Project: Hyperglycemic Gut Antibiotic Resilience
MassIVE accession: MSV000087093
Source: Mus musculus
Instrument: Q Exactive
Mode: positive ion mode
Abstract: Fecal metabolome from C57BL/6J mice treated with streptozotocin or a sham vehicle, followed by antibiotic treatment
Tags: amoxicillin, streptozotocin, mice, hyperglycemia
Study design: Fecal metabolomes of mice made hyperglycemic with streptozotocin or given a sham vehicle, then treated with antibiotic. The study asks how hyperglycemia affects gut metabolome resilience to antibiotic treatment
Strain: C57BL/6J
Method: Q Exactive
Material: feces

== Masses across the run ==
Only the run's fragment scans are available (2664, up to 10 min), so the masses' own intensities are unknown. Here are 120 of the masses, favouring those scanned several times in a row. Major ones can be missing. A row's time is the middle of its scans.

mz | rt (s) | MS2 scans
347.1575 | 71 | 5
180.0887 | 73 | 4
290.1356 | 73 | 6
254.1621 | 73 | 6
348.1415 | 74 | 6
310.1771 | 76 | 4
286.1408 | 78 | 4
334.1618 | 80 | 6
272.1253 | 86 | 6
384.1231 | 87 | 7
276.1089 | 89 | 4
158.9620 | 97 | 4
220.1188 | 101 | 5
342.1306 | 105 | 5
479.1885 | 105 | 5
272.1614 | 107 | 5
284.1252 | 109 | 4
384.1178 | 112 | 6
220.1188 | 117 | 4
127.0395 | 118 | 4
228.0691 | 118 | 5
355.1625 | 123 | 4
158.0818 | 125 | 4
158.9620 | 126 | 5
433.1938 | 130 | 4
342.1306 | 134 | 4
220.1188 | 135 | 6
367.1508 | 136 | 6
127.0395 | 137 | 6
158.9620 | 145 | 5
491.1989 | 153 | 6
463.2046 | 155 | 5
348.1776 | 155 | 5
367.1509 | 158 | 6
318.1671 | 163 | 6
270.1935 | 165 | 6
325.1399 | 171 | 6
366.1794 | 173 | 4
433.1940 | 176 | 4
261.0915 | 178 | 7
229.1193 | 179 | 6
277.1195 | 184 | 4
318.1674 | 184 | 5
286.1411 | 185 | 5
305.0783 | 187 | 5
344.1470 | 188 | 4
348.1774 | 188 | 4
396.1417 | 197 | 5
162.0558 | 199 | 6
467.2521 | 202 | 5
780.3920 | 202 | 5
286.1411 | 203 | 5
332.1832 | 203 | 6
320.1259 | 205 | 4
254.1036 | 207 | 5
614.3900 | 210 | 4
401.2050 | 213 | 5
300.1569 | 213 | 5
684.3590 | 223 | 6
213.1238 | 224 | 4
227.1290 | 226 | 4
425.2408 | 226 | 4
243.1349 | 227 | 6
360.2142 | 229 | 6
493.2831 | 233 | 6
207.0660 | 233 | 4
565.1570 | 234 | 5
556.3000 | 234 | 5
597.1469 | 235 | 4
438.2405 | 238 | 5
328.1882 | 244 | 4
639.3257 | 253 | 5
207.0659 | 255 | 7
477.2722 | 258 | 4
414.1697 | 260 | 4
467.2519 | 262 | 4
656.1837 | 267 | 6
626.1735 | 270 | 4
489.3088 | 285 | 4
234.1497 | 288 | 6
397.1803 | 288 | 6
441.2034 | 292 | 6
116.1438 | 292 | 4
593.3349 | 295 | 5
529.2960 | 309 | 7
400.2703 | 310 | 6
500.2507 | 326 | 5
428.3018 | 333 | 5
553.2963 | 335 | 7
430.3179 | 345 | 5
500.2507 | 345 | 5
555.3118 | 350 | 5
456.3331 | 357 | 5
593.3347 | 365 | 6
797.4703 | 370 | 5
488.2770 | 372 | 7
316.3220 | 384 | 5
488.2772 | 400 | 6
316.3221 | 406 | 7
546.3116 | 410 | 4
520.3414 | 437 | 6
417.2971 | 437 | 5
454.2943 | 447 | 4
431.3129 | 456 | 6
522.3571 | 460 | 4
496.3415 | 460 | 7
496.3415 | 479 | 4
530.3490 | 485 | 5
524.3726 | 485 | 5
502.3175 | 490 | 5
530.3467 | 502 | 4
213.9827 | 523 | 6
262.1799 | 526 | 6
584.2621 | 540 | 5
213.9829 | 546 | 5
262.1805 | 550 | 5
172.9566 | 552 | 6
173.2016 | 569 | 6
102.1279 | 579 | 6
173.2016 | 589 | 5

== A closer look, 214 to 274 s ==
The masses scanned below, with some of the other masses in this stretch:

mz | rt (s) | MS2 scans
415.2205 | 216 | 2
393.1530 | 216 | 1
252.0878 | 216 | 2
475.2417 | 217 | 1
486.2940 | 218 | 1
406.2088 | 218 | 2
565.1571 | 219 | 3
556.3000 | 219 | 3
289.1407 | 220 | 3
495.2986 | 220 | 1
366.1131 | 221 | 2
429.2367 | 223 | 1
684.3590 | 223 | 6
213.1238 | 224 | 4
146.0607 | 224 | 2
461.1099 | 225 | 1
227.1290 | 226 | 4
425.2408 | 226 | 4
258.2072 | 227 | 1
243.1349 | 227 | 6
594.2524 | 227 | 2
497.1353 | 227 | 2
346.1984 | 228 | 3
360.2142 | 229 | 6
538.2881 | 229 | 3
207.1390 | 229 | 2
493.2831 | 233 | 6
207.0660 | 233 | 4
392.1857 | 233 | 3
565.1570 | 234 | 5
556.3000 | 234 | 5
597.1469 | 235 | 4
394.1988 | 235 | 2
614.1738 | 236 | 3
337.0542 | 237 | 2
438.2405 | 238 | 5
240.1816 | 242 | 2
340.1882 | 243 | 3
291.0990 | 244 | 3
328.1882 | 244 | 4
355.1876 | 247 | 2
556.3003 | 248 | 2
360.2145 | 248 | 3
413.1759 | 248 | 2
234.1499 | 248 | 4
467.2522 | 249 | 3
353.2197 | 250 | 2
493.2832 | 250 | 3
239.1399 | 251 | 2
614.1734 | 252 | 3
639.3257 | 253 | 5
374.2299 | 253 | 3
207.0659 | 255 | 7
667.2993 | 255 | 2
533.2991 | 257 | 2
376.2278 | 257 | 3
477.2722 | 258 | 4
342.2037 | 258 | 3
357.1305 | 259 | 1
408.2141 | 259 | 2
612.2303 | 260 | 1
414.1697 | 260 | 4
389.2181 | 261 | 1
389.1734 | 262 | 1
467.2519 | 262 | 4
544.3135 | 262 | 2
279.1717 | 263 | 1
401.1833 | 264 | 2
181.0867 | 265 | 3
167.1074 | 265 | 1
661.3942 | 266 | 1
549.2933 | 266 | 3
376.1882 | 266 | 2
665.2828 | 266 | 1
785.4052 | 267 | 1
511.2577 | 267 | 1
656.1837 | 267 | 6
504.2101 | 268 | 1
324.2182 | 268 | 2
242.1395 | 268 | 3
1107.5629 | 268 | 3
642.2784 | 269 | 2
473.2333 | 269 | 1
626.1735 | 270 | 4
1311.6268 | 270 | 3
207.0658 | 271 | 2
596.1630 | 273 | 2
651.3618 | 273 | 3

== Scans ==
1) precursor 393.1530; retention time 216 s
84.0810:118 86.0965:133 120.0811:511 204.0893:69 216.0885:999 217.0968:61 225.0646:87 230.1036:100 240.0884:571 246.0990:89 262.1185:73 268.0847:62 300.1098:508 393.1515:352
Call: [M+H]+ of C16H20N6O6; best candidate, uncertain: COC(=O)NC(C(=O)OC)C(O)Cc1c(C)nc2n(C)c3nc[nH]c3c(=O)n12. (p = 0.66). Class: Carboxylic acids and derivatives.
Peak assignments:
393.1515 C16H21N6O6+ precursor
300.1098 C14H14N5O3+ (loss of C2H7NO3)
262.1185 C13H16N3O3+
246.0990 C11H12N5O2+
240.0884 C12H10N5O+
217.0968 C12H13N2O2+
216.0885 C10H10N5O+
204.0893 C9H10N5O+
120.0811 C8H10N+
86.0965 C5H12N+
84.0810 C5H10N+
Chance of each structure for C16H20N6O6 [M+H]+:
0.66 COC(=O)NC(C(=O)OC)C(O)Cc1c(C)nc2n(C)c3nc[nH]c3c(=O)n12
0.34 none of these

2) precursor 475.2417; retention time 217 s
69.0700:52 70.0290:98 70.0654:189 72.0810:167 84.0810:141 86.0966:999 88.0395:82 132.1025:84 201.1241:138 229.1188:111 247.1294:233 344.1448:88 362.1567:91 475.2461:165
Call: Ion C20H35N4O9+, likely [M+H]+ of C20H34N4O9; structure open. (p = 0.99). Class: Polypeptides.
Peak assignments:
475.2461 C20H35N4O9+ precursor
362.1567 C14H24N3O8+
344.1448 C14H22N3O7+
247.1294 C10H19N2O5+
229.1188 C10H17N2O4+
201.1241 C9H17N2O3+
132.1025 C6H14NO2+
88.0395 C3H6NO2+
86.0966 C5H12N+
84.0810 C5H10N+
72.0810 C4H10N+
70.0654 C4H8N+
70.0290 C3H4NO+
69.0700 C5H9+

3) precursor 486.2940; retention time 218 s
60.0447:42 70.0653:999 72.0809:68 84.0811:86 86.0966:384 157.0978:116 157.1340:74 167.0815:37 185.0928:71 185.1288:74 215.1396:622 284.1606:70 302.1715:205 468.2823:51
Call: Ion C22H40N5O7+, likely [M+H]+ of C22H39N5O7; structure open. (p = 0.98). Class: Polypeptides.
Peak assignments:
468.2823 C22H38N5O6+ (loss of H2O)
302.1715 C13H24N3O5+
284.1606 C13H22N3O4+
215.1396 C10H19N2O3+
185.1288 C9H17N2O2+
185.0928 C8H13N2O3+
157.1340 C8H17N2O+
157.0978 C7H13N2O2+
86.0966 C5H12N+
84.0811 C5H10N+
72.0809 C4H10N+
70.0653 C4H8N+
60.0447 C2H6NO+
Chance of each structure for C22H39N5O7 [M+H]+:
0.06 CC(C)CC(NC(=O)C(C)N)C(=O)NC(CO)C(=O)N1CCCC1C(=O)NC(C(=O)O)C(C)C (in silico)
0.06 CC(C)CC(N)C(=O)NC(C)C(=O)NC(CO)C(=O)N1CCCC1C(=O)NC(C(=O)O)C(C)C (in silico)
0.88 none of these

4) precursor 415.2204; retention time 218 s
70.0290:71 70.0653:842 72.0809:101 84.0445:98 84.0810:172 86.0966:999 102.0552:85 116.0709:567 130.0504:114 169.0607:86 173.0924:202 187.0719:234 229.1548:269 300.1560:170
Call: Ion C18H31N4O7+, likely [M+H]+ of C18H30N4O7; structure open. (p = 0.97).
Peak assignments:
300.1560 C13H22N3O5+
229.1548 C11H21N2O3+
187.0719 C7H11N2O4+
173.0924 C7H13N2O3+
169.0607 C7H9N2O3+
130.0504 C5H8NO3+
116.0709 C5H10NO2+
102.0552 C4H8NO2+
86.0966 C5H12N+
84.0810 C5H10N+
84.0445 C4H6NO+
72.0809 C4H10N+
70.0653 C4H8N+
70.0290 C3H4NO+

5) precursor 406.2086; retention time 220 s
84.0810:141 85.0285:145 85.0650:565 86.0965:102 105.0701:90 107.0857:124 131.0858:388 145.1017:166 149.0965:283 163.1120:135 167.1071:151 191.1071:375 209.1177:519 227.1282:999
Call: The ion is C18H32NO9+. (p = 1.00). Class: Fatty Acyls.
Peak assignments:
227.1282 C12H19O4+
209.1177 C12H17O3+
191.1071 C12H15O2+
167.1071 C10H15O2+
163.1120 C11H15O+
149.0965 C10H13O+
145.1017 C11H13+
131.0858 C10H11+
107.0857 C8H11+
105.0701 C8H9+
85.0650 C5H9O+
85.0285 C4H5O2+

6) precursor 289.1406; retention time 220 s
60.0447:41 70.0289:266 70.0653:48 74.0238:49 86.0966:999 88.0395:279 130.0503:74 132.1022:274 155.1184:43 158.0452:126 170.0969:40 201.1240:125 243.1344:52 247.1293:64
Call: Ion C12H21N2O6+, likely [M+H]+ of C12H20N2O6; structure open. (p = 0.92). Class: Carboxylic acids and derivatives.
Peak assignments:
247.1293 C10H19N2O5+ (loss of C2H2O)
243.1344 C11H19N2O4+ (loss of CH2O2)
201.1240 C9H17N2O3+ (loss of C3H4O3)
158.0452 C6H8NO4+
155.1184 C8H15N2O+
132.1022 C6H14NO2+
130.0503 C5H8NO3+
88.0395 C3H6NO2+
86.0966 C5H12N+
74.0238 C2H4NO2+
70.0653 C4H8N+
70.0289 C3H4NO+
60.0447 C2H6NO+

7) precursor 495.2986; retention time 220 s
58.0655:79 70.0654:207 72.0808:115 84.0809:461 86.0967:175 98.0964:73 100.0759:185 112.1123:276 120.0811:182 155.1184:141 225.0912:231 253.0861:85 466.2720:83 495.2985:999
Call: Ion C28H39N4O4+, likely [M+H]+ of C28H38N4O4; structure open. (p = 0.94). Class: Macrolactams.
Peak assignments:
495.2985 C28H39N4O4+ precursor
466.2720 C27H36N3O4+ (loss of CH3N)
253.0861 C16H13O3+
225.0912 C15H13O2+
155.1184 C8H15N2O+
120.0811 C8H10N+
112.1123 C7H14N+
100.0759 C5H10NO+
98.0964 C6H12N+
86.0967 C5H12N+
84.0809 C5H10N+
72.0808 C4H10N+
70.0654 C4H8N+
58.0655 C3H8N+
Chance of each structure for C28H38N4O4 [M+H]+:
0.17 O=C1CC2NCCCNCCCCN(CCCN1)C(=O)CCc1ccc(O)c(c1)Oc1ccc2cc1 (in silico)
0.03 O=C1CC2NCCCNCCCCN(CCCN1)C(=O)C(Cc1ccc(O)cc1)c1cc2ccc1O (in silico)
0.80 none of these

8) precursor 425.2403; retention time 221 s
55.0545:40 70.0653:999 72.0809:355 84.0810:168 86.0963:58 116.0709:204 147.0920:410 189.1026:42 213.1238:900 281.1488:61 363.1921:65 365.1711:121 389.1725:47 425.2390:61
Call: The ion is C20H33N4O6+. (p = 0.99). Class: Polypeptides.
Peak assignments:
425.2390 C20H33N4O6+ precursor
365.1711 C18H25N2O6+ (loss of C2H8N2)
363.1921 C19H27N2O5+ (loss of CH6N2O)
213.1238 C10H17N2O3+
189.1026 C11H13N2O+
147.0920 C9H11N2+
116.0709 C5H10NO2+
86.0963 C5H12N+
84.0810 C5H10N+
72.0809 C4H10N+
70.0653 C4H8N+
55.0545 C4H7+

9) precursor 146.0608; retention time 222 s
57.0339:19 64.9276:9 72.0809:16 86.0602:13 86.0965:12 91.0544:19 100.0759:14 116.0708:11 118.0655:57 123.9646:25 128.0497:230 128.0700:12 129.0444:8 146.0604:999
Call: The ion is C9H8NO+. (p = 1.00).
Peak assignments:
146.0604 C9H8NO+ precursor
128.0497 C9H6N+ (loss of H2O)
118.0655 C8H8N+ (loss of CO)
91.0544 C7H7+ (loss of C2HNO)
57.0339 C3H5O+ (loss of C6H3N)

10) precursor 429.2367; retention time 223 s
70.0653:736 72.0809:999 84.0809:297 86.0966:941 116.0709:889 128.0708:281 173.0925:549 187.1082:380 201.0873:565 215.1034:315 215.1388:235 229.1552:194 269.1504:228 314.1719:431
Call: Ion C19H33N4O7+, likely [M+H]+ of C19H32N4O7; structure open. (p = 0.92).
Peak assignments:
314.1719 C14H24N3O5+
269.1504 C13H21N2O4+
229.1552 C11H21N2O3+
215.1388 C10H19N2O3+
215.1034 C9H15N2O4+
201.0873 C8H13N2O4+
187.1082 C8H15N2O3+
173.0925 C7H13N2O3+
128.0708 C6H10NO2+
116.0709 C5H10NO2+
86.0966 C5H12N+
84.0809 C5H10N+
72.0809 C4H10N+
70.0653 C4H8N+

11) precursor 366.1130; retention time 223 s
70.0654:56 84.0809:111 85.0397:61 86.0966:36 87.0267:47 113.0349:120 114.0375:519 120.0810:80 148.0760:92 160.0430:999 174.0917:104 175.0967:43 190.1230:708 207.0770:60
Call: Ion C16H20N3O5S+, likely [M+H]+ of C16H19N3O5S; structure open. (p = 0.91). Class: Peptidomimetics.
Peak assignments:
207.0770 C10H11N2O3+
190.1230 C12H16NO+
174.0917 C11H12NO+
160.0430 C6H10NO2S+
148.0760 C9H10NO+
120.0810 C8H10N+
114.0375 C5H8NS+
113.0349 C4H5N2O2+
87.0267 C4H7S+
85.0397 C3H5N2O+
84.0809 C5H10N+
70.0654 C4H8N+
Chance of each structure for C16H19N3O5S [M+H]+:
0.18 amoxicillin diketopiperazine, CC1(C)SC(C2NC(=O)C(c3ccc(O)cc3)NC2=O)NC1C(=O)O
0.82 none of these

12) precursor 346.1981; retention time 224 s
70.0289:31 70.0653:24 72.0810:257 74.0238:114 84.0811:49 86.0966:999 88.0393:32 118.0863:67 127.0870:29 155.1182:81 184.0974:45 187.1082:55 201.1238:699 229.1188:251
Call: Ion C15H28N3O6+, likely [M+H]+ of C15H27N3O6; structure open. (p = 0.96). Class: Polypeptides.
Peak assignments:
229.1188 C10H17N2O4+
201.1238 C9H17N2O3+
187.1082 C8H15N2O3+
184.0974 C9H14NO3+
155.1182 C8H15N2O+
118.0863 C5H12NO2+
86.0966 C5H12N+
84.0811 C5H10N+
74.0238 C2H4NO2+
72.0810 C4H10N+
Chance of each structure for C15H27N3O6 [M+H]+:
0.48 Ile-Asp-Val, CCC(C)C(N)C(=O)NC(CC(=O)O)C(=O)NC(C(=O)O)C(C)C
0.17 Leu-Asp-Val, CC(C)CC(N)C(=O)NC(CC(=O)O)C(=O)NC(C(=O)O)C(C)C
0.35 none of these

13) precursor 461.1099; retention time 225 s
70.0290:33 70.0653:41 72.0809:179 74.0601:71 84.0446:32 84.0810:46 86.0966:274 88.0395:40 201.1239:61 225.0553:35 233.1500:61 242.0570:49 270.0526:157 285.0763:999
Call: Precursor loses C6H8O6 to 285.0763. By mass alone: 86.0966 C5H12N+, 74.0601 C3H8NO+, 72.0809 C4H10N+. No formula scored well. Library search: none.

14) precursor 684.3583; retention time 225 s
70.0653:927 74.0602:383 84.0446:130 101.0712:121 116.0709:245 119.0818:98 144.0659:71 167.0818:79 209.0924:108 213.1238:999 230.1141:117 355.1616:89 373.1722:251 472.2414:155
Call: Ion C30H50N7O11+, likely [M+H]+ of C30H49N7O11; structure open. (p = 0.92).
Peak assignments:
472.2414 C20H34N5O8+
230.1141 C9H16N3O4+
213.1238 C10H17N2O3+
209.0924 C10H13N2O3+
167.0818 C8H11N2O2+
144.0659 C6H10NO3+
119.0818 C4H11N2O2+
116.0709 C5H10NO2+
101.0712 C4H9N2O+
84.0446 C4H6NO+
74.0602 C3H8NO+
70.0653 C4H8N+
Chance of each structure for C30H49N7O11 [M+H]+:
0.20 CC(=O)NC(C(=O)NC(C(=O)NC(CCC(N)=O)C(=O)NC(C(=O)N1CCCC1C(=O)N1CCCC1C(=O)O)C(C)C)C(C)O)C(C)O (in silico)
0.80 none of these

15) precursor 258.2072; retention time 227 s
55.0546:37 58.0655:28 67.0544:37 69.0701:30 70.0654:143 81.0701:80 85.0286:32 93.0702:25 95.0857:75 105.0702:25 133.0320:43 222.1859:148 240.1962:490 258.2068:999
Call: Ion C14H28NO3+, likely [M+H]+ of C14H27NO3; structure open. (p = 0.97).
Peak assignments:
258.2068 C14H28NO3+ precursor
240.1962 C14H26NO2+ (loss of H2O)
222.1859 C14H24NO+ (loss of 2 H2O)
105.0702 C8H9+
95.0857 C7H11+
93.0702 C7H9+
85.0286 C4H5O2+
81.0701 C6H9+
70.0654 C4H8N+
69.0701 C5H9+
67.0544 C5H7+
58.0655 C3H8N+
55.0546 C4H7+
Chance of each structure for C14H27NO3 [M+H]+:
0.46 CC1NC(CCCCCCCC(=O)O)CCC1O
0.54 none of these

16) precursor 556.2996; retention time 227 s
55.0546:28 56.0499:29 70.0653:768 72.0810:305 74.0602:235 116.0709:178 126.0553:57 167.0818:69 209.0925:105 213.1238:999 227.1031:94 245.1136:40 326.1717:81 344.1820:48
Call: Ion C25H42N5O9+, likely [M+H]+ of C25H41N5O9; structure open. (p = 0.99). Class: Polypeptides.
Peak assignments:
344.1820 C15H26N3O6+
326.1717 C15H24N3O5+
227.1031 C10H15N2O4+
213.1238 C10H17N2O3+
209.0925 C10H13N2O3+
167.0818 C8H11N2O2+
126.0553 C6H8NO2+
116.0709 C5H10NO2+
74.0602 C3H8NO+
72.0810 C4H10N+
70.0653 C4H8N+
Chance of each structure for C25H41N5O9 [M+H]+:
0.20 CC(=O)NC(C(=O)NC(C(=O)NC(C(=O)N1CCCC1C(=O)N1CCCC1C(=O)O)C(C)C)C(C)O)C(C)O (in silico)
0.80 none of these

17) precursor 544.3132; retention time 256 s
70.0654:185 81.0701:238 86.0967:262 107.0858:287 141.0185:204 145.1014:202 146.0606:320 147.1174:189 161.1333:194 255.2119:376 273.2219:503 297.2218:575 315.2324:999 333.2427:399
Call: The ion is C27H46NO10+. (p = 1.00). Class: Steroids and steroid derivatives.
Peak assignments:
333.2427 C21H33O3+
315.2324 C21H31O2+
297.2218 C21H29O+
273.2219 C19H29O+
255.2119 C19H27+
161.1333 C12H17+
147.1174 C11H15+
145.1014 C11H13+
141.0185 C6H5O4+
107.0858 C8H11+
81.0701 C6H9+

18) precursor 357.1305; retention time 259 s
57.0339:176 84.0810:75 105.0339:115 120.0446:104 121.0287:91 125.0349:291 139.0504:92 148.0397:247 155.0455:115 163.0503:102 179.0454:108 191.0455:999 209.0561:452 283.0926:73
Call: Ion C15H21N2O8+, likely [M+H]+ of C15H20N2O8; structure open. (p = 0.96).
Peak assignments:
283.0926 C12H15N2O6+ (loss of C3H6O2)
209.0561 C9H9N2O4+
191.0455 C9H7N2O3+
179.0454 C8H7N2O3+
163.0503 C8H7N2O2+
155.0455 C6H7N2O3+
148.0397 C8H6NO2+
139.0504 C6H7N2O2+
125.0349 C5H5N2O2+
121.0287 C7H5O2+
120.0446 C7H6NO+
105.0339 C7H5O+
84.0810 C5H10N+
57.0339 C3H5O+

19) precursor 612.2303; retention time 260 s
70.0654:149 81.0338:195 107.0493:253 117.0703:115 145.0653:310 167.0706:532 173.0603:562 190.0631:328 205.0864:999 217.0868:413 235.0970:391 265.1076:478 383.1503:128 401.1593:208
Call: Ion C28H38NO14+, likely [M+NH4]+ of C28H34O14; structure open. (p = 0.98). Class: Lignan glycosides.
Peak assignments:
401.1593 C22H25O7+
383.1503 C22H23O6+
265.1076 C14H17O5+
235.0970 C13H15O4+
217.0868 C13H13O3+
205.0864 C12H13O3+
190.0631 C11H10O3+•
173.0603 C11H9O2+
167.0706 C9H11O3+
145.0653 C10H9O+
117.0703 C9H9+
107.0493 C7H7O+
81.0338 C5H5O+
Chance of each structure for C28H34O14 [M+NH4]+:
0.10 COc1cc(C2OCC3C(c4cc(OC)c(OC5OC(C(=O)O)C(O)C(O)C5O)c(OC)c4)OCC23)cc(OC)c1O (in silico)
0.90 none of these

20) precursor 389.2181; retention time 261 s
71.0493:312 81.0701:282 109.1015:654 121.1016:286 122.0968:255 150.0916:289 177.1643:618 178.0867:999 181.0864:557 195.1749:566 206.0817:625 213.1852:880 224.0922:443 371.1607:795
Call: Precursor loses C6H8O6 to 213.1852. By mass alone: 150.0916 C9H12NO+, 122.0968 C8H12N+, 121.1016 C9H13+, 109.1015 C8H13+, 81.0701 C6H9+, 71.0493 C4H7O+. No formula scored well. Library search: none.

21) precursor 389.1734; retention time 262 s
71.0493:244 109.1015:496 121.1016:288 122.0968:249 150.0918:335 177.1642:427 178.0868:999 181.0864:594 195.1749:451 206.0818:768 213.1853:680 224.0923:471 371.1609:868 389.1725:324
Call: Best ion formula, uncertain: C20H25N2O6+. This scan alone may not settle the call. (p = 0.88).
Peak assignments:
389.1725 C20H25N2O6+ precursor
371.1609 C20H23N2O5+ (loss of H2O)
224.0923 C11H14NO4+
206.0818 C11H12NO3+
181.0864 C10H13O3+
178.0868 C10H12NO2+
177.1642 C13H21+
150.0918 C9H12NO+
122.0968 C8H12N+
121.1016 C9H13+
109.1015 C8H13+
71.0493 C4H7O+

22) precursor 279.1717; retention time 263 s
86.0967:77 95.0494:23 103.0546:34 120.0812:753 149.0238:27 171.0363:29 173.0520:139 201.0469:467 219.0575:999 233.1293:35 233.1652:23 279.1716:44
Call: Best ion formula, uncertain: C15H23N2O3+.

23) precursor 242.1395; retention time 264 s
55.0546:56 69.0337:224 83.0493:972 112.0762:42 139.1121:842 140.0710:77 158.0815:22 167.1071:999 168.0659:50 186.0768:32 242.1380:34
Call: The ion is C12H20NO4+. (p = 1.00). Class: Carboxylic acids and derivatives.
Peak assignments:
242.1380 C12H20NO4+ precursor
168.0659 C8H10NO3+ (loss of C4H10O)
167.1071 C10H15O2+ (loss of C2H5NO2)
140.0710 C7H10NO2+
139.1121 C9H15O+
112.0762 C6H10NO+
83.0493 C5H7O+
69.0337 C4H5O+
55.0546 C4H7+

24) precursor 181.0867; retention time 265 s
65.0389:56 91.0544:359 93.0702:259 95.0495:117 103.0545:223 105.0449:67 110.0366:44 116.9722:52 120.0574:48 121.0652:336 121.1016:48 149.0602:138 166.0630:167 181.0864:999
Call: The ion is C10H13O3+. (p = 1.00).
Peak assignments:
181.0864 C10H13O3+ precursor
166.0630 C9H10O3+•
149.0602 C9H9O2+ (loss of CH4O)
121.0652 C8H9O+ (loss of C2H4O2)
120.0574 C8H8O+•
110.0366 C6H6O2+•
103.0545 C8H7+ (loss of C2H6O3)
95.0495 C6H7O+ (loss of C4H6O2)
93.0702 C7H9+ (loss of C3H4O3)
91.0544 C7H7+ (loss of C3H6O3)
65.0389 C5H5+

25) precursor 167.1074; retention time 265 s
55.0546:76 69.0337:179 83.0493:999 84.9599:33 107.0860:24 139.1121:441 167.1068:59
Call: The ion is C10H15O2+. (p = 1.00).
Peak assignments:
167.1068 C10H15O2+ precursor
139.1121 C9H15O+ (loss of CO)
83.0493 C5H7O+ (loss of C5H8O)
69.0337 C4H5O+ (loss of C6H10O)
55.0546 C4H7+

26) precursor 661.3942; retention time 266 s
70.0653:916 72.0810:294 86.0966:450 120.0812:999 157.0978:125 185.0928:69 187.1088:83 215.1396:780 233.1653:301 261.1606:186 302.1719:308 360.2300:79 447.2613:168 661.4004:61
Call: Ion C33H53N6O8+, likely [M+H]+ of C33H52N6O8; structure open. (p = 0.97).
Peak assignments:
661.4004 C33H53N6O8+ precursor
447.2613 C23H35N4O5+
360.2300 C20H30N3O3+
302.1719 C13H24N3O5+
261.1606 C15H21N2O2+
233.1653 C14H21N2O+
215.1396 C10H19N2O3+
187.1088 C8H15N2O3+
185.0928 C8H13N2O3+
157.0978 C7H13N2O2+
120.0812 C8H10N+
86.0966 C5H12N+
72.0810 C4H10N+
70.0653 C4H8N+
Chance of each structure for C33H52N6O8 [M+H]+:
0.14 CC(C)CC(NC(=O)C(N)Cc1ccccc1)C(=O)NC(C(=O)NC(CO)C(=O)N1CCCC1C(=O)NC(C(=O)O)C(C)C)C(C)C (in silico)
0.86 none of these

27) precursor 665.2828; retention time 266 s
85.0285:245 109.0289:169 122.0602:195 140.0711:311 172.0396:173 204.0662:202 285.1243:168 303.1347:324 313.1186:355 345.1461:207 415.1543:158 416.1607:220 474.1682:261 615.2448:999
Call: Ion C34H41N4O10+, likely [M+H]+ of C34H40N4O10; structure open. (p = 0.95). Class: Tetrapyrroles and derivatives.
Peak assignments:
615.2448 C33H35N4O8+
474.1682 C26H24N3O6+
416.1607 C24H22N3O4+
415.1543 C26H23O5+
345.1461 C18H21N2O5+
313.1186 C17H17N2O4+
303.1347 C16H19N2O4+
285.1243 C16H17N2O3+
204.0662 C11H10NO3+
172.0396 C10H6NO2+
140.0711 C7H10NO2+
122.0602 C7H8NO+
109.0289 C6H5O2+
85.0285 C4H5O2+

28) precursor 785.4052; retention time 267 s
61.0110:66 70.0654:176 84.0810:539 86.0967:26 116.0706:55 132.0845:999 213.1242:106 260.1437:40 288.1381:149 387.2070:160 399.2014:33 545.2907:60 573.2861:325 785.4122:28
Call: Ion C38H57N8O8S+, likely [M+H]+ of C38H56N8O8S; structure open. (p = 0.79).
Peak assignments:
785.4122 C38H57N8O8S+ precursor
132.0845 C6H14NS+
116.0706 C5H10NO2+
84.0810 C5H10N+
70.0654 C4H8N+
61.0110 C2H5S+
Chance of each structure for C38H56N8O8S [M+H]+:
0.10 CSCCC(C(=O)NC(CCC(N)=O)C(=O)NC(C(=O)NC(Cc1c[nH]c2ccccc12)C(=O)N1CCCC1C(=O)N1CCCC1C(=O)O)C(C)C)N(C)C (in silico)
0.90 none of these

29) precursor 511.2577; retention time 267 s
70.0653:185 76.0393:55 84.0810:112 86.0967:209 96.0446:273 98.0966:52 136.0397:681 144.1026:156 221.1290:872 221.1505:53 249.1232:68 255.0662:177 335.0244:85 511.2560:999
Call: By mass alone: 144.1026 C7H14NO2+, 98.0966 C6H12N+, 96.0446 C5H6NO+, 86.0967 C5H12N+, 84.0810 C5H10N+, 76.0393 C2H6NO2+, 70.0653 C4H8N+. No formula scored well. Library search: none.

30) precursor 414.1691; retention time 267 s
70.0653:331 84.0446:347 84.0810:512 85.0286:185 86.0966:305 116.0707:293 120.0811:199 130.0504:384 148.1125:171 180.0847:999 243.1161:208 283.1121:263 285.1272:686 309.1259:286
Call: By mass alone: 148.1125 C10H14N+, 130.0504 C5H8NO3+, 120.0811 C8H10N+, 116.0707 C5H10NO2+, 86.0966 C5H12N+, 85.0286 C4H5O2+, 84.0810 C5H10N+, 84.0446 C4H6NO+, 70.0653 C4H8N+. Candidate ion formulas, none certain: C18H28N3O6S+, score 0.14. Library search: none.

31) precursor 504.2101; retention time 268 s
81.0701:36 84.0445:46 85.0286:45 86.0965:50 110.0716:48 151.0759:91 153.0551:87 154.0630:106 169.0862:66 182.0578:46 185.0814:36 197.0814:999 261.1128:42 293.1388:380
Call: Ion C22H34NO12+, likely [M+NH4]+ of C22H30O12; structure open. This scan alone may not settle the call. (p = 0.88).
Peak assignments:
293.1388 C16H21O5+
261.1128 C15H17O4+
197.0814 C10H13O4+
169.0862 C9H13O3+
154.0630 C8H10O3+•
153.0551 C8H9O3+
151.0759 C9H11O2+
85.0286 C4H5O2+

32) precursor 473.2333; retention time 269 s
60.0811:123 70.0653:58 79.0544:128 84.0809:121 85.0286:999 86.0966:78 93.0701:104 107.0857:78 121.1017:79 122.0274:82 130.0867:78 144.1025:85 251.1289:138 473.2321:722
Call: Best ion formula, uncertain: C22H37N2O7S+. (p = 0.78).
Peak assignments:
473.2321 C22H37N2O7S+ precursor
251.1289 C14H19O4+
144.1025 C7H14NO2+
130.0867 C6H12NO2+
122.0274 C3H8NO2S+
121.1017 C9H13+
107.0857 C8H11+
93.0701 C7H9+
86.0966 C5H12N+
85.0286 C4H5O2+
84.0809 C5H10N+
79.0544 C6H7+
70.0653 C4H8N+
60.0811 C3H10N+
Chance of each structure for C22H36N2O7S [M+H]+:
0.13 CCC=CCC=CC(CC(=O)OC(CC(=O)[O-])C[N+](C)(C)C)SCC(NC(C)=O)C(=O)O (in silico)
0.87 none of these

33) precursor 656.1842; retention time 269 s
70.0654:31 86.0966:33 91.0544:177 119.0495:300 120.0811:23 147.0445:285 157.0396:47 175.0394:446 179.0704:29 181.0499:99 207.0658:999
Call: Ion C28H34NO17+, likely [M+NH4]+ of C28H30O17; structure open. (p = 0.76). Class: Organooxygen compounds.
Peak assignments:
207.0658 C11H11O4+
181.0499 C9H9O4+
175.0394 C10H7O3+
147.0445 C9H7O2+
119.0495 C8H7O+
91.0544 C7H7+

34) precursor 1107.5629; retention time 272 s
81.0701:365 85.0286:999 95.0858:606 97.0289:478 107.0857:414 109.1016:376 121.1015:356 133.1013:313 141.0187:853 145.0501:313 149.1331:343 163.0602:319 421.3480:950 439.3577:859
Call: By mass alone: 149.1331 C11H17+, 145.0501 C6H9O4+, 141.0187 C6H5O4+, 133.1013 C10H13+, 121.1015 C9H13+, 109.1016 C8H13+, 107.0857 C8H11+, 97.0289 C5H5O2+, 95.0858 C7H11+, 85.0286 C4H5O2+, 81.0701 C6H9+. No formula scored well. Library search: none.

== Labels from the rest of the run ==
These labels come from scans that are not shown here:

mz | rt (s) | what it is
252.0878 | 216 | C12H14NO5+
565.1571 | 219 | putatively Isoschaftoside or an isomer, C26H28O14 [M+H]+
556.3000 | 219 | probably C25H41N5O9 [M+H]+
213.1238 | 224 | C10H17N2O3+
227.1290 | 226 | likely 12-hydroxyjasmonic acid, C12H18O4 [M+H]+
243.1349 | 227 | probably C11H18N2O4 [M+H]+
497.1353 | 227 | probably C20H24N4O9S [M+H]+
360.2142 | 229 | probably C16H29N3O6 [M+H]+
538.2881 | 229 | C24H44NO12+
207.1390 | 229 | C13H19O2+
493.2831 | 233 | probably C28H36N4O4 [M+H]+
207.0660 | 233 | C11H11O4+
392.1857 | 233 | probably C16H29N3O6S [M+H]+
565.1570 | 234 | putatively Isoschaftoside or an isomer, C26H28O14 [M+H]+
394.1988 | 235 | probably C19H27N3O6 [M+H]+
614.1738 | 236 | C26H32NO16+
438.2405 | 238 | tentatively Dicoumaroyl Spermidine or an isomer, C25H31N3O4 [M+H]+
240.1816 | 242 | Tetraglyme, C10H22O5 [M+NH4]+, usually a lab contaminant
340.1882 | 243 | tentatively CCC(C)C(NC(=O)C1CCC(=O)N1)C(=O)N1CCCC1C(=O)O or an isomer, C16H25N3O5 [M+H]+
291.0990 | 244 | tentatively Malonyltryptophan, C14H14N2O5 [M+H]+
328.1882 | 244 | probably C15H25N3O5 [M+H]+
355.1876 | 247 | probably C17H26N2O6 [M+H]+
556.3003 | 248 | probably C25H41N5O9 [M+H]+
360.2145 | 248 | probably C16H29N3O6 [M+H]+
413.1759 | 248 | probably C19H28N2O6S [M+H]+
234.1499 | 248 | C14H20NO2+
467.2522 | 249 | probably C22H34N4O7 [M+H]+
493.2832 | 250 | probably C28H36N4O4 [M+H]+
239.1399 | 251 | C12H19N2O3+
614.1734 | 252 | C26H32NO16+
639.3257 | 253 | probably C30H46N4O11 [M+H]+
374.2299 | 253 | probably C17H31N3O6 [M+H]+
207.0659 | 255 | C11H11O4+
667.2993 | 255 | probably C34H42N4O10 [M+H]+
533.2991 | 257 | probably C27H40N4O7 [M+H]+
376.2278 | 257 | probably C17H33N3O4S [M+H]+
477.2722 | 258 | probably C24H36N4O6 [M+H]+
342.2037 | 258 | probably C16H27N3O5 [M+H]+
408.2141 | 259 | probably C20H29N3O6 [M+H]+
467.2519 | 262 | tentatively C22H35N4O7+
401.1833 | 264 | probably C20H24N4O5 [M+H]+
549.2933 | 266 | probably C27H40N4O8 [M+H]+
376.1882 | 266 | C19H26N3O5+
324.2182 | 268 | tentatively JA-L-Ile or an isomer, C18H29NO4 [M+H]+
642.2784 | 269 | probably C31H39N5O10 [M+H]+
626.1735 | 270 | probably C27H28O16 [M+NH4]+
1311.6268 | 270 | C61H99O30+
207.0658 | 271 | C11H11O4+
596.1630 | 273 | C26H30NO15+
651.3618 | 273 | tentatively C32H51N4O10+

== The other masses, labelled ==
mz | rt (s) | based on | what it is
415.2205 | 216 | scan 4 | probably C18H30N4O7 [M+H]+
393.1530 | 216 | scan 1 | tentatively COC(=O)NC(C(=O)OC)C(O)Cc1c(C)nc2n(C)c3nc[nH]c3c(=O)n12, C16H20N6O6 [M+H]+
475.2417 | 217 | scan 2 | probably C20H34N4O9 [M+H]+
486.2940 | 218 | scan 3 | probably C22H39N5O7 [M+H]+
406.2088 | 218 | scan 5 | C18H32NO9+
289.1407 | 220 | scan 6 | probably C12H20N2O6 [M+H]+
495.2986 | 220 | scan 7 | probably C28H38N4O4 [M+H]+
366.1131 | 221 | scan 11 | probably C16H19N3O5S [M+H]+
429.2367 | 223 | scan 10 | probably C19H32N4O7 [M+H]+
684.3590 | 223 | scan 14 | probably C30H49N7O11 [M+H]+
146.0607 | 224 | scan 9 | C9H8NO+
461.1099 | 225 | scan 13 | not assigned
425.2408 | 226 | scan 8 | C20H33N4O6+
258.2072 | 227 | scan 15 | probably C14H27NO3 [M+H]+
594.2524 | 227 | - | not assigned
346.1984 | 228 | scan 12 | probably C15H27N3O6 [M+H]+
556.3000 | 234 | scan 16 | probably C25H41N5O9 [M+H]+
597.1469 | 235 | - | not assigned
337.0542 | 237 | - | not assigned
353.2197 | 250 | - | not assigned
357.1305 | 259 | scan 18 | probably C15H20N2O8 [M+H]+
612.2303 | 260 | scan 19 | probably C28H34O14 [M+NH4]+
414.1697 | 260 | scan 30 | not assigned
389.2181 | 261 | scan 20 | not assigned
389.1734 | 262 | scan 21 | tentatively C20H25N2O6+
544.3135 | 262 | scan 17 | C27H46NO10+
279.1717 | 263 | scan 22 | tentatively C15H23N2O3+
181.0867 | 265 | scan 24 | C10H13O3+
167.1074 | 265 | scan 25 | C10H15O2+
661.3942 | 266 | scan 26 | probably C33H52N6O8 [M+H]+
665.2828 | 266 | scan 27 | probably C34H40N4O10 [M+H]+
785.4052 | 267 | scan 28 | probably C38H56N8O8S [M+H]+
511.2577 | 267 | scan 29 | not assigned
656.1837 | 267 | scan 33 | probably C28H30O17 [M+NH4]+
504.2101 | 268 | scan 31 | probably C22H30O12 [M+NH4]+
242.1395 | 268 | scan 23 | C12H20NO4+
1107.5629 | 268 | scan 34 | not assigned
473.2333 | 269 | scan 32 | tentatively C22H37N2O7S+